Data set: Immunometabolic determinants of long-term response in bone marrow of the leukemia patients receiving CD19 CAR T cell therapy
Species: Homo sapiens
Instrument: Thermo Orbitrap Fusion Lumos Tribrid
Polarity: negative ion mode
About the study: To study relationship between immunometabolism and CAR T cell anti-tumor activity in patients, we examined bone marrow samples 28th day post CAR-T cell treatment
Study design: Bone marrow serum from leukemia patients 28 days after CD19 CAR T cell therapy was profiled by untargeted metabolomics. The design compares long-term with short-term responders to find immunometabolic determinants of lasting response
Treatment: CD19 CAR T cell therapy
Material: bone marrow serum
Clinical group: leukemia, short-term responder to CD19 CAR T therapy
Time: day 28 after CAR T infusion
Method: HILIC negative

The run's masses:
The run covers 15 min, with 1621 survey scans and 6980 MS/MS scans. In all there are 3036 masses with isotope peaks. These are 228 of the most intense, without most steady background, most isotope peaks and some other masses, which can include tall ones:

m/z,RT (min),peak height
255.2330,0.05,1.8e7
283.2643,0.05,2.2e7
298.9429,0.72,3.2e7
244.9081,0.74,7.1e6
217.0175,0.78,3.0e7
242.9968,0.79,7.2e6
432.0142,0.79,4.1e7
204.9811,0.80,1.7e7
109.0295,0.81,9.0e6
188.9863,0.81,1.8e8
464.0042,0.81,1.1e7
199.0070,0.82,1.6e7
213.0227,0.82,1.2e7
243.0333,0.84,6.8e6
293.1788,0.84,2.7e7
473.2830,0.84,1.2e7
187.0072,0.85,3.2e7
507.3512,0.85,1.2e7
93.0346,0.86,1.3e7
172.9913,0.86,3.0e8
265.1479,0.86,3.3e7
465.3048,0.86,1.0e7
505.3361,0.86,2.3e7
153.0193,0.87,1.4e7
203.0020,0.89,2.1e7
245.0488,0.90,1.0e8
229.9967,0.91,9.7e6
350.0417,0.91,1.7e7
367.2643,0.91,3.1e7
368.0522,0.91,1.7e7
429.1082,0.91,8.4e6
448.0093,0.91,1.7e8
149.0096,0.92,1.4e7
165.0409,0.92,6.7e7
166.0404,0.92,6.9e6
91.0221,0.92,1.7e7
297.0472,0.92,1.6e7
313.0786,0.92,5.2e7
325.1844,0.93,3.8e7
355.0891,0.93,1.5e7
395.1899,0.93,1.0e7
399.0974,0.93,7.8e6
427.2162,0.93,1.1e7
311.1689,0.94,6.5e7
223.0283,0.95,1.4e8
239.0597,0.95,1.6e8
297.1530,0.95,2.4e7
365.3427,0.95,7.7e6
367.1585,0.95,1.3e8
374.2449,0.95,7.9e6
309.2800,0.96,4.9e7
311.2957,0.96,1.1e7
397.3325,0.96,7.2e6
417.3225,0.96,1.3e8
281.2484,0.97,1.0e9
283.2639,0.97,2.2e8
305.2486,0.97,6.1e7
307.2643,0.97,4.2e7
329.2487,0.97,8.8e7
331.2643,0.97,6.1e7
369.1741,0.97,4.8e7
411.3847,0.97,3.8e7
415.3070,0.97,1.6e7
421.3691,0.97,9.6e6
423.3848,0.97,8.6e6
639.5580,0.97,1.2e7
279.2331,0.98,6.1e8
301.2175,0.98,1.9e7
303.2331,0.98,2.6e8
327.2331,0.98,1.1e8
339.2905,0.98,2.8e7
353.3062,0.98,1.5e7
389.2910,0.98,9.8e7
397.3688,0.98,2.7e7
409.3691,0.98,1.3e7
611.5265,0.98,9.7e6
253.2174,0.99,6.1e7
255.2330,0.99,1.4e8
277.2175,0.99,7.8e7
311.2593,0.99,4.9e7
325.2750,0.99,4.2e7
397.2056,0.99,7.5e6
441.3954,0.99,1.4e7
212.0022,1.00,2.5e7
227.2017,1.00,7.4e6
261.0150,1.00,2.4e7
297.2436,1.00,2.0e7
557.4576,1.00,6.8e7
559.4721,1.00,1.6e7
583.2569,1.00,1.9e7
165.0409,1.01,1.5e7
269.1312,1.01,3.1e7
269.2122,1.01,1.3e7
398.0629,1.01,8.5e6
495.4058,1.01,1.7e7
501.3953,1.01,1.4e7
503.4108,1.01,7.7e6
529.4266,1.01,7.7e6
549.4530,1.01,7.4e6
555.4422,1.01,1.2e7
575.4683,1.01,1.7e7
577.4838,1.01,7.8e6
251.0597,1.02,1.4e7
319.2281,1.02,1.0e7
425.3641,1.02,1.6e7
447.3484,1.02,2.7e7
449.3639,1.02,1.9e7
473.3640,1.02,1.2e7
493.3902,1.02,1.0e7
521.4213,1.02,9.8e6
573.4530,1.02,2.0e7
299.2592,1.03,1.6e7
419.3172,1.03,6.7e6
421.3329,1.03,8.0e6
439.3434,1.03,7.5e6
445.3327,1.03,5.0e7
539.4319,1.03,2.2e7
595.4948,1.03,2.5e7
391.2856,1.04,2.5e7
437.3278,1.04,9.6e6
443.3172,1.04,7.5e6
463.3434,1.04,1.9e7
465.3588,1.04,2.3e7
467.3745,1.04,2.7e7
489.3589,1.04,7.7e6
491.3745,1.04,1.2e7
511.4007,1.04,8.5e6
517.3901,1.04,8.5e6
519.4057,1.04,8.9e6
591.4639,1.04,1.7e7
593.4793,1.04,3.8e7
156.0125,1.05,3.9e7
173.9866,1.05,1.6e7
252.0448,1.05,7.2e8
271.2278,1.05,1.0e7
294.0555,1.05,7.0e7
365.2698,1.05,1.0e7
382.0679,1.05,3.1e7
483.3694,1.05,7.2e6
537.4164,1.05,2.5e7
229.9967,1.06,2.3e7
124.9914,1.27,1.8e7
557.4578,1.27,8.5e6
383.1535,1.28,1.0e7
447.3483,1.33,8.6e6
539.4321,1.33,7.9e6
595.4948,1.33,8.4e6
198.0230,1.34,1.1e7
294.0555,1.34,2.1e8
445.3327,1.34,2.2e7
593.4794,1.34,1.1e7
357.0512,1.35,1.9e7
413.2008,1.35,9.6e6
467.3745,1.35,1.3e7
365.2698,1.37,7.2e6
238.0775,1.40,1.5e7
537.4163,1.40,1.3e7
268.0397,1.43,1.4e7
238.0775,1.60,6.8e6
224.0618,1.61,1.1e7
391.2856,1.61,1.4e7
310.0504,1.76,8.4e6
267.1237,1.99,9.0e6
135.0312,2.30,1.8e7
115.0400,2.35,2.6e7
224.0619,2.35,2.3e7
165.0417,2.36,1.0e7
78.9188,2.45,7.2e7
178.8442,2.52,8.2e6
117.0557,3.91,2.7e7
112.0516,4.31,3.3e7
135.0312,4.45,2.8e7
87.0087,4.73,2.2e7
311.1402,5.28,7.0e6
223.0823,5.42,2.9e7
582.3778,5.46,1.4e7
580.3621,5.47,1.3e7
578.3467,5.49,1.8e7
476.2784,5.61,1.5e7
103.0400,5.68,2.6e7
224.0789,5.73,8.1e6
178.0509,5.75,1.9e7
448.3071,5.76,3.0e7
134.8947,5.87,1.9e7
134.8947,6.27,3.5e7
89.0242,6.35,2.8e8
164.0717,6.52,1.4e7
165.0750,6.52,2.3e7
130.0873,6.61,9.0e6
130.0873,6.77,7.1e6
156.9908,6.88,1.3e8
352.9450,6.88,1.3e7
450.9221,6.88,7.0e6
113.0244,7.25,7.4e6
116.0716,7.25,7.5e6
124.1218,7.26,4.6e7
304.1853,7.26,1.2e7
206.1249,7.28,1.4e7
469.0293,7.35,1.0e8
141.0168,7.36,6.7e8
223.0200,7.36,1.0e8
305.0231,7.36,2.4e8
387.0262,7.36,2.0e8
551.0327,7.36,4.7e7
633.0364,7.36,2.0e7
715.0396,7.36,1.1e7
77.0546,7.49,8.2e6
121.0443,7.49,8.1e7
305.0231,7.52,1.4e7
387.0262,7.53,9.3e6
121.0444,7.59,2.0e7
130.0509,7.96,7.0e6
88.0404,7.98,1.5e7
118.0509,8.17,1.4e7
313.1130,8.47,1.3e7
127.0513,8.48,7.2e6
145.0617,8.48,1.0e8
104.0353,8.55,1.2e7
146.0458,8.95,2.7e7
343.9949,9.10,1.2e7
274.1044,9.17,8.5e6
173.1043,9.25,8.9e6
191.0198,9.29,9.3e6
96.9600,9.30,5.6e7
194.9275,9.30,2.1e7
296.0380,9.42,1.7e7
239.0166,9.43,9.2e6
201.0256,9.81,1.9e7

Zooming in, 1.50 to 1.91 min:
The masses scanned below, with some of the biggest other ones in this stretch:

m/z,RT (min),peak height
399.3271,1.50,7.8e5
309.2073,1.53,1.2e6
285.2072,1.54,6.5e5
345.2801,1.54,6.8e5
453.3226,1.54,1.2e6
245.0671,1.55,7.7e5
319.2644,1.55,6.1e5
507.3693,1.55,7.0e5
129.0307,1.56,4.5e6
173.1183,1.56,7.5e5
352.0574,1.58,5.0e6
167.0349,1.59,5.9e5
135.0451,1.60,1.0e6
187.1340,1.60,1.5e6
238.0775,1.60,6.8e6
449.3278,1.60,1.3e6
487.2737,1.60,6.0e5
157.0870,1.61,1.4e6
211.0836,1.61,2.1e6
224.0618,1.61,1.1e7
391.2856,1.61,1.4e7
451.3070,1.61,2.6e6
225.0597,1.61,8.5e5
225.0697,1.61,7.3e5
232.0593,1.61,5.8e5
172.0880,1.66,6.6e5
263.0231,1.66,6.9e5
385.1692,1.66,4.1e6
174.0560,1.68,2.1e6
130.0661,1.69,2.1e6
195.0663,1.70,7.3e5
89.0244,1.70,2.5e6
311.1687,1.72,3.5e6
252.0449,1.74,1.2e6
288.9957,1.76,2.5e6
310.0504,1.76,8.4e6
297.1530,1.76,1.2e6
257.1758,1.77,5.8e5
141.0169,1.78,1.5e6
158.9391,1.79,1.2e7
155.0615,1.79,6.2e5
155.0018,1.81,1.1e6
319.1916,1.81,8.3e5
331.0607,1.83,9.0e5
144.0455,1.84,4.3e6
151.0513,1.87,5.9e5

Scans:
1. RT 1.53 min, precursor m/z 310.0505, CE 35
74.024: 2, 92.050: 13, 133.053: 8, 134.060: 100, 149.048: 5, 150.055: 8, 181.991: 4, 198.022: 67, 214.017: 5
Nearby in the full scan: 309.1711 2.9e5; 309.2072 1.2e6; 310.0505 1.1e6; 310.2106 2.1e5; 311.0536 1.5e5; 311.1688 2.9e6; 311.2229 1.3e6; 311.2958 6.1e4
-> Ion C12H12N3O5S-, likely [M-H]- of C12H13N3O5S; structure open.
Annotated peaks:
  214.017 C8H8NO4S-
  198.022 C8H8NO3S-
  150.055 C8H8NO2-
  134.060 C8H8NO-
  92.050 C6H6N-
Possible structures for C12H13N3O5S [M-H]- (probability):
  0.32 N4-acetyl-5-hydroxysulfamethoxazole*, CC(=O)Nc1ccc(S(=O)(=O)Nc2cc(CO)on2)cc1
  0.03 COc1cc(NS(=O)(=O)c2ccc(NC(C)=O)cc2)no1 (in silico)
  0.65 other

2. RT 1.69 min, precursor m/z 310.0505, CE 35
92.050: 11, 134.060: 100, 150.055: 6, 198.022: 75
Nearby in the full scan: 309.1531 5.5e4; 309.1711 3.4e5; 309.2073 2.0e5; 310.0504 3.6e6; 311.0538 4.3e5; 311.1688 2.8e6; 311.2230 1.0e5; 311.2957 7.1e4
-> Ion C12H12N3O5S-, likely [M-H]- of C12H13N3O5S; structure open.
Annotated peaks:
  198.022 C8H8NO3S-
  150.055 C8H8NO2-
  134.060 C8H8NO-
  92.050 C6H6N-
Possible structures for C12H13N3O5S [M-H]- (probability):
  0.32 N4-acetyl-5-hydroxysulfamethoxazole*, CC(=O)Nc1ccc(S(=O)(=O)Nc2cc(CO)on2)cc1
  0.03 COc1cc(NS(=O)(=O)c2ccc(NC(C)=O)cc2)no1 (in silico)
  0.65 other

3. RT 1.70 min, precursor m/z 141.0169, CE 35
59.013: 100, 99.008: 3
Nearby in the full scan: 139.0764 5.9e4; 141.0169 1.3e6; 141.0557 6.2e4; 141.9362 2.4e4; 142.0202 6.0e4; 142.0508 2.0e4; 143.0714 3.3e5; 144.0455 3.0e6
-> Composition C4H6NaO4-; not identified further. This ion alone may not settle the call.
Annotated peaks:
  59.013 C2H3O2-

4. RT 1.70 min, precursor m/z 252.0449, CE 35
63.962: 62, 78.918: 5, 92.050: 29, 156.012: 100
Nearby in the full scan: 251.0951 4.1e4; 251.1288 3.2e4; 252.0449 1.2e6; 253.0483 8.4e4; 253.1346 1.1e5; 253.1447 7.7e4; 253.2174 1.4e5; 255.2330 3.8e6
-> Ion C10H10N3O3S-, likely [M-H]- of C10H11N3O3S; structure open. Likely class: Benzene and substituted derivatives.
Annotated peaks:
  156.012 C6H6NO2S-
  92.050 C6H6N-

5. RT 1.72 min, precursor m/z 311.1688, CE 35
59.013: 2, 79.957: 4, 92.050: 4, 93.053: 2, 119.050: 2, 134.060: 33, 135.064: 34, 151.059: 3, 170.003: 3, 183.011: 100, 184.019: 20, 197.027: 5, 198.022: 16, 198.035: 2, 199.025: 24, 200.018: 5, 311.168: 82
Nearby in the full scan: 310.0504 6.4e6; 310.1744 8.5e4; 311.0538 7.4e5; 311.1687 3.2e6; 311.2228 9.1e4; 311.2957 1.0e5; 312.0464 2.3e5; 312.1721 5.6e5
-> Ion C17H27O3S-, likely [M-H]- of C17H28O3S; structure open. Likely class: Benzene and substituted derivatives.
Annotated peaks:
  311.168 C17H27O3S- (precursor)
  197.027 C9H9O3S-
  184.019 C8H8O3S-•
  183.011 C8H7O3S-
Possible structures for C17H28O3S [M-H]- (probability):
  0.05 4-undecan-2-ylbenzenesulfonic acid, CCCCCCCCCC(C)c1ccc(S(=O)(=O)O)cc1
  0.05 4-undecan-3-ylbenzenesulfonic acid, CCCCCCCCC(CC)c1ccc(S(=O)(=O)O)cc1
  0.03 4-undecan-6-ylbenzenesulfonic acid, CCCCCC(CCCCC)c1ccc(S(=O)(=O)O)cc1
  0.87 other

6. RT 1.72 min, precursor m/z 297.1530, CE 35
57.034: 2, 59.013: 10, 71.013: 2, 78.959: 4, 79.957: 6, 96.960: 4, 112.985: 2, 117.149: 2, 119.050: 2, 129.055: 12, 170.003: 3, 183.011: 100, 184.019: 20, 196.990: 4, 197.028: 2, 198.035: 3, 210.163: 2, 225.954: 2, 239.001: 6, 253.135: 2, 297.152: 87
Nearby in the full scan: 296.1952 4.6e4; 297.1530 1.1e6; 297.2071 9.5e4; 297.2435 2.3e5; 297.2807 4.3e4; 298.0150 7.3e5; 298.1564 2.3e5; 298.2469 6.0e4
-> Ion C16H25O3S-, likely [M-H]- of C16H26O3S; structure open. Likely class: Benzene and substituted derivatives.
Annotated peaks:
  297.152 C16H25O3S- (precursor)
  184.019 C8H8O3S-•
  183.011 C8H7O3S-
  129.055 C6H9O3-
  59.013 C2H3O2-
Possible structures for C16H26O3S [M-H]- (probability):
  0.11 4-decan-3-ylbenzenesulfonic acid, CCCCCCCC(CC)c1ccc(S(=O)(=O)O)cc1
  0.07 4-decan-2-ylbenzenesulfonic acid, CCCCCCCCC(C)c1ccc(S(=O)(=O)O)cc1
  0.05 4-decylbenzenesulfonic acid, CCCCCCCCCCc1ccc(S(=O)(=O)O)cc1
  0.04 4-decan-5-ylbenzenesulfonic acid, CCCCCC(CCCC)c1ccc(S(=O)(=O)O)cc1
  0.04 C10-LAS, CCCCCCC(CCC)c1ccc(S(=O)(=O)O)cc1
  0.69 other

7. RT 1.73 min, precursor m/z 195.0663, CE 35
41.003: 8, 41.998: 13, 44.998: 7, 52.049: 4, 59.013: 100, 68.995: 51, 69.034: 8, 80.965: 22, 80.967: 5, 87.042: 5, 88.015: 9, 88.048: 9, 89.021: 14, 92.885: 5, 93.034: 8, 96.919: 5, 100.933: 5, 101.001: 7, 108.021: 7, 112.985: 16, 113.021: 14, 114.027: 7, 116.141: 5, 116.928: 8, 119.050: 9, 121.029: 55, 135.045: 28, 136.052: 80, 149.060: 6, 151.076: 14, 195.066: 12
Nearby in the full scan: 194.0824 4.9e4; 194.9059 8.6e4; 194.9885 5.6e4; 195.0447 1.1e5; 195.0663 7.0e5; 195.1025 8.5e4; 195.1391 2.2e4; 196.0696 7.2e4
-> Composition C10H11O4-; not identified further. Likely class: Phenylpropanoic acids.
Annotated peaks:
  195.066 C10H11O4- (precursor)
  151.076 C9H11O2-
  149.060 C9H9O2-
  136.052 C8H8O2-•
  135.045 C8H7O2-
  121.029 C7H5O2-
  119.050 C8H7O-
  93.034 C6H5O-
  69.034 C4H5O-
  59.013 C2H3O2-
  44.998 CHO2-
  41.003 C2HO-

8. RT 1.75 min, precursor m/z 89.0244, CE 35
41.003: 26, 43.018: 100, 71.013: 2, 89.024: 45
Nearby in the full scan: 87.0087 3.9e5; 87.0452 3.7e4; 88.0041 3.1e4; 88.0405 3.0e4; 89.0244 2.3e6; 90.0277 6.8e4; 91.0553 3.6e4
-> Composition C3H5O3-; not identified further.
Annotated peaks:
  89.024 C3H5O3- (precursor)
  43.018 C2H3O-
  41.003 C2HO-

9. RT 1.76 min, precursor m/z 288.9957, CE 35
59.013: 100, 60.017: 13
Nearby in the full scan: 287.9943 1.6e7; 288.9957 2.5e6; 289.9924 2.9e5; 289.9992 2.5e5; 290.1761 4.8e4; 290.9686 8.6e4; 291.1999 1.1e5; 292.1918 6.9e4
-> Fragments with one fitting formula: 59.013 C2H3O2-. Tentative formulas, best first: C9H9N2O5S2- 0.47.

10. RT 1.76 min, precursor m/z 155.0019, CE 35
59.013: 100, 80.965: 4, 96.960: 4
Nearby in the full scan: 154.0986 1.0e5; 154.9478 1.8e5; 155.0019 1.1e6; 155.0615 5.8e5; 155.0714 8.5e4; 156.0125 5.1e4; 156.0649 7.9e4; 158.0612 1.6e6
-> Composition C3H7O5S-; not identified further. A better scan would help confirm this.
Annotated peaks:
  96.960 HO4S-
  59.013 C2H3O2-

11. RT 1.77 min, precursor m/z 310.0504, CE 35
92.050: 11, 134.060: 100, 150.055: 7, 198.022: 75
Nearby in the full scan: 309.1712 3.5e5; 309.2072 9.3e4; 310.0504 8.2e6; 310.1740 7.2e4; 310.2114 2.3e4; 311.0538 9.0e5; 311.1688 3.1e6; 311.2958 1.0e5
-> Ion C12H12N3O5S-, likely [M-H]- of C12H13N3O5S; structure open. Likely class: Benzene and substituted derivatives.
Annotated peaks:
  198.022 C8H8NO3S-
  150.055 C8H8NO2-
  134.060 C8H8NO-
  92.050 C6H6N-
Possible structures for C12H13N3O5S [M-H]- (probability):
  0.32 N4-acetyl-5-hydroxysulfamethoxazole*, CC(=O)Nc1ccc(S(=O)(=O)Nc2cc(CO)on2)cc1
  0.03 COc1cc(NS(=O)(=O)c2ccc(NC(C)=O)cc2)no1 (in silico)
  0.65 other

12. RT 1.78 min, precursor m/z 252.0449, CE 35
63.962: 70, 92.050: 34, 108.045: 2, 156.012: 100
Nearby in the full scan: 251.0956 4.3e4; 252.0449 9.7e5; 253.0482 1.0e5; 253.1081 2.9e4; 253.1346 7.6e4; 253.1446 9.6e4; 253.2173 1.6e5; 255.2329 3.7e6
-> Ion C10H10N3O3S-, likely [M-H]- of C10H11N3O3S; structure open.
Annotated peaks:
  156.012 C6H6NO2S-
  92.050 C6H6N-

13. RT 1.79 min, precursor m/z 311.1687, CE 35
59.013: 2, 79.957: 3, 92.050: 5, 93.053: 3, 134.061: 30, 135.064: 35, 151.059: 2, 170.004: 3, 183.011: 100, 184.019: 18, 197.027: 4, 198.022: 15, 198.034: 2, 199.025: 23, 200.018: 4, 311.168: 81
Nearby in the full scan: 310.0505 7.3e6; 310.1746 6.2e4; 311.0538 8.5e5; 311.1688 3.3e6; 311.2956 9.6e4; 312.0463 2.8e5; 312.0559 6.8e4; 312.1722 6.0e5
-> Ion C17H27O3S-, likely [M-H]- of C17H28O3S; structure open. Likely class: Benzene and substituted derivatives.
Annotated peaks:
  311.168 C17H27O3S- (precursor)
  197.027 C9H9O3S-
  184.019 C8H8O3S-•
  183.011 C8H7O3S-
Possible structures for C17H28O3S [M-H]- (probability):
  0.05 4-undecan-2-ylbenzenesulfonic acid, CCCCCCCCCC(C)c1ccc(S(=O)(=O)O)cc1
  0.05 4-undecan-3-ylbenzenesulfonic acid, CCCCCCCCC(CC)c1ccc(S(=O)(=O)O)cc1
  0.03 4-undecan-6-ylbenzenesulfonic acid, CCCCCC(CCCCC)c1ccc(S(=O)(=O)O)cc1
  0.87 other

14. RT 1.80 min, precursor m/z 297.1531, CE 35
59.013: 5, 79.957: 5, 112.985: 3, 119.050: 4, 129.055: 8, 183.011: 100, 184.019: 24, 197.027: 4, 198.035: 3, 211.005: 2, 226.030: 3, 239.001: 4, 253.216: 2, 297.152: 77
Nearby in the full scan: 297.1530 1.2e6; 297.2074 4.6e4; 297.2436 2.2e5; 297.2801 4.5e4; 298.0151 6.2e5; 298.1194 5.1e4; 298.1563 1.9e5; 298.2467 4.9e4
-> Ion C16H25O3S-, likely [M-H]- of C16H26O3S; structure open.
Annotated peaks:
  297.152 C16H25O3S- (precursor)
  197.027 C9H9O3S-
  184.019 C8H8O3S-•
  183.011 C8H7O3S-
  129.055 C6H9O3-
  59.013 C2H3O2-
Possible structures for C16H26O3S [M-H]- (probability):
  0.11 4-decan-3-ylbenzenesulfonic acid, CCCCCCCC(CC)c1ccc(S(=O)(=O)O)cc1
  0.07 4-decan-2-ylbenzenesulfonic acid, CCCCCCCCC(C)c1ccc(S(=O)(=O)O)cc1
  0.05 4-decylbenzenesulfonic acid, CCCCCCCCCCc1ccc(S(=O)(=O)O)cc1
  0.04 4-decan-5-ylbenzenesulfonic acid, CCCCCC(CCCC)c1ccc(S(=O)(=O)O)cc1
  0.04 C10-LAS, CCCCCCC(CCC)c1ccc(S(=O)(=O)O)cc1
  0.69 other

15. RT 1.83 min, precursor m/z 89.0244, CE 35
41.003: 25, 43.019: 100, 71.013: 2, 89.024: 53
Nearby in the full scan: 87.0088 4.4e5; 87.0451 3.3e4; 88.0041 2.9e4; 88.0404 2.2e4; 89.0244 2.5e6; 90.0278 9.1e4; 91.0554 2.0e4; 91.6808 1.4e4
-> Composition C3H5O3-; not identified further.
Annotated peaks:
  89.024 C3H5O3- (precursor)
  43.019 C2H3O-
  41.003 C2HO-

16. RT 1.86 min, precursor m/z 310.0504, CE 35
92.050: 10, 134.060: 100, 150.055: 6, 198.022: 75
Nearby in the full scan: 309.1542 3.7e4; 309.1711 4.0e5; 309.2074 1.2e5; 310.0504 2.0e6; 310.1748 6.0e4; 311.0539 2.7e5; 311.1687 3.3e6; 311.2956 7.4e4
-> Ion C12H12N3O5S-, likely [M-H]- of C12H13N3O5S; structure open. Likely class: Benzene and substituted derivatives.
Annotated peaks:
  198.022 C8H8NO3S-
  150.055 C8H8NO2-
  134.060 C8H8NO-
  92.050 C6H6N-
Possible structures for C12H13N3O5S [M-H]- (probability):
  0.32 N4-acetyl-5-hydroxysulfamethoxazole*, CC(=O)Nc1ccc(S(=O)(=O)Nc2cc(CO)on2)cc1
  0.03 COc1cc(NS(=O)(=O)c2ccc(NC(C)=O)cc2)no1 (in silico)
  0.65 other

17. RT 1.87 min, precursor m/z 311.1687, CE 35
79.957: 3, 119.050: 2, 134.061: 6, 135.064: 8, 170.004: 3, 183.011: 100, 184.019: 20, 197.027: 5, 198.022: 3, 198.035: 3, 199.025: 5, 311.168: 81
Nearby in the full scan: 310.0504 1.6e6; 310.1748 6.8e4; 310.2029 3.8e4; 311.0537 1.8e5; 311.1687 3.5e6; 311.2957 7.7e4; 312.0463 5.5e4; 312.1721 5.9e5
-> Ion C17H27O3S-, likely [M-H]- of C17H28O3S; structure open. Likely class: Benzene and substituted derivatives.
Annotated peaks:
  311.168 C17H27O3S- (precursor)
  197.027 C9H9O3S-
  184.019 C8H8O3S-•
  183.011 C8H7O3S-
Possible structures for C17H28O3S [M-H]- (probability):
  0.13 4-undecan-3-ylbenzenesulfonic acid, CCCCCCCCC(CC)c1ccc(S(=O)(=O)O)cc1
  0.11 4-undecan-6-ylbenzenesulfonic acid, CCCCCC(CCCCC)c1ccc(S(=O)(=O)O)cc1
  0.07 C11-LAS, CCCCCCC(CCCC)c1ccc(S(=O)(=O)O)cc1
  0.07 4-undecan-2-ylbenzenesulfonic acid, CCCCCCCCCC(C)c1ccc(S(=O)(=O)O)cc1
  0.62 other

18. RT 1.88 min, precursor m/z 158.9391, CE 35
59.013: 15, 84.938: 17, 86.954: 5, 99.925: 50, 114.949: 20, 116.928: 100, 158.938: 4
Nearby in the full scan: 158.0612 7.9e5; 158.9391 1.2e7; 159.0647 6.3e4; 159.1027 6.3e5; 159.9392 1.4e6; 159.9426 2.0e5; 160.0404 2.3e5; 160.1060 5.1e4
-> Reads as inorganic or metal-containing ion.

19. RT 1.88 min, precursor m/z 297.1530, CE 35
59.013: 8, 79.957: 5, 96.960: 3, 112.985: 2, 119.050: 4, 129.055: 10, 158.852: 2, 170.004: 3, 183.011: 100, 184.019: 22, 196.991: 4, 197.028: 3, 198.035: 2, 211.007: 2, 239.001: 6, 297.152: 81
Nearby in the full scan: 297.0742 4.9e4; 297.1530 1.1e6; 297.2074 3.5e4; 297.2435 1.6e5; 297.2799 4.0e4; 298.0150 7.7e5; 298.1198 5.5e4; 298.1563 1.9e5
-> Ion C16H25O3S-, likely [M-H]- of C16H26O3S; structure open.
Annotated peaks:
  297.152 C16H25O3S- (precursor)
  184.019 C8H8O3S-•
  183.011 C8H7O3S-
  129.055 C6H9O3-
  59.013 C2H3O2-
Possible structures for C16H26O3S [M-H]- (probability):
  0.11 4-decan-3-ylbenzenesulfonic acid, CCCCCCCC(CC)c1ccc(S(=O)(=O)O)cc1
  0.07 4-decan-2-ylbenzenesulfonic acid, CCCCCCCCC(C)c1ccc(S(=O)(=O)O)cc1
  0.05 4-decylbenzenesulfonic acid, CCCCCCCCCCc1ccc(S(=O)(=O)O)cc1
  0.04 4-decan-5-ylbenzenesulfonic acid, CCCCCC(CCCC)c1ccc(S(=O)(=O)O)cc1
  0.04 C10-LAS, CCCCCCC(CCC)c1ccc(S(=O)(=O)O)cc1
  0.69 other

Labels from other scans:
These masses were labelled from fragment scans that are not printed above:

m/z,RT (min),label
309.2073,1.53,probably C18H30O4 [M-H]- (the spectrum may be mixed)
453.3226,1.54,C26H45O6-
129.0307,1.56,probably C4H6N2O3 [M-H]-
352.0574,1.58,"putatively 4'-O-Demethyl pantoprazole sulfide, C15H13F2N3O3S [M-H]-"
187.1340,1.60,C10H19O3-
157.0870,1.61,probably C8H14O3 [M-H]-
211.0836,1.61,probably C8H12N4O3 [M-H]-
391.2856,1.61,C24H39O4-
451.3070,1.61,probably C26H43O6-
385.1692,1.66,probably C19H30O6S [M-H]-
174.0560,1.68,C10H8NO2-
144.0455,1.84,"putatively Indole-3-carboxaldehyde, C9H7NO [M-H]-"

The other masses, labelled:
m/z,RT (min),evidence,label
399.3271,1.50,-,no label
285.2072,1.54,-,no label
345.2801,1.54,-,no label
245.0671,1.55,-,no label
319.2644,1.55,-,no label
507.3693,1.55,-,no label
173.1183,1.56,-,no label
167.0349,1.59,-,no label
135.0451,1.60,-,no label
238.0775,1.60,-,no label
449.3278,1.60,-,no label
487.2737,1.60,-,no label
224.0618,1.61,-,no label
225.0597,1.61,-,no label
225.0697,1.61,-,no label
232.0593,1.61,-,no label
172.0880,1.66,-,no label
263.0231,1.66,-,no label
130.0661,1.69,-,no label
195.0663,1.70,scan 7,C10H11O4-
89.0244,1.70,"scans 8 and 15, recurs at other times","C3H5O3- (perhaps background, or a peak's tail)"
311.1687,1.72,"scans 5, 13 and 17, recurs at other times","probably C17H28O3S [M-H]- (perhaps background, or a peak's tail)"
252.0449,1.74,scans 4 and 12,probably C10H11N3O3S [M-H]-
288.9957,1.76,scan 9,no label
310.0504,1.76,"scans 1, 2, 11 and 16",probably C12H13N3O5S [M-H]-
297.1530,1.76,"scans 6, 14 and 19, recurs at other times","probably C16H26O3S [M-H]- (perhaps background, or a peak's tail)"
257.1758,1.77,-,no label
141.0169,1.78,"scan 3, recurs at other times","probably C4H6NaO4- (perhaps background, or a peak's tail)"
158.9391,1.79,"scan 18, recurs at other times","probably an inorganic or metal-containing ion (perhaps background, or a peak's tail)"
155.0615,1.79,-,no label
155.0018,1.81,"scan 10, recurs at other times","probably C3H7O5S- (perhaps background, or a peak's tail)"
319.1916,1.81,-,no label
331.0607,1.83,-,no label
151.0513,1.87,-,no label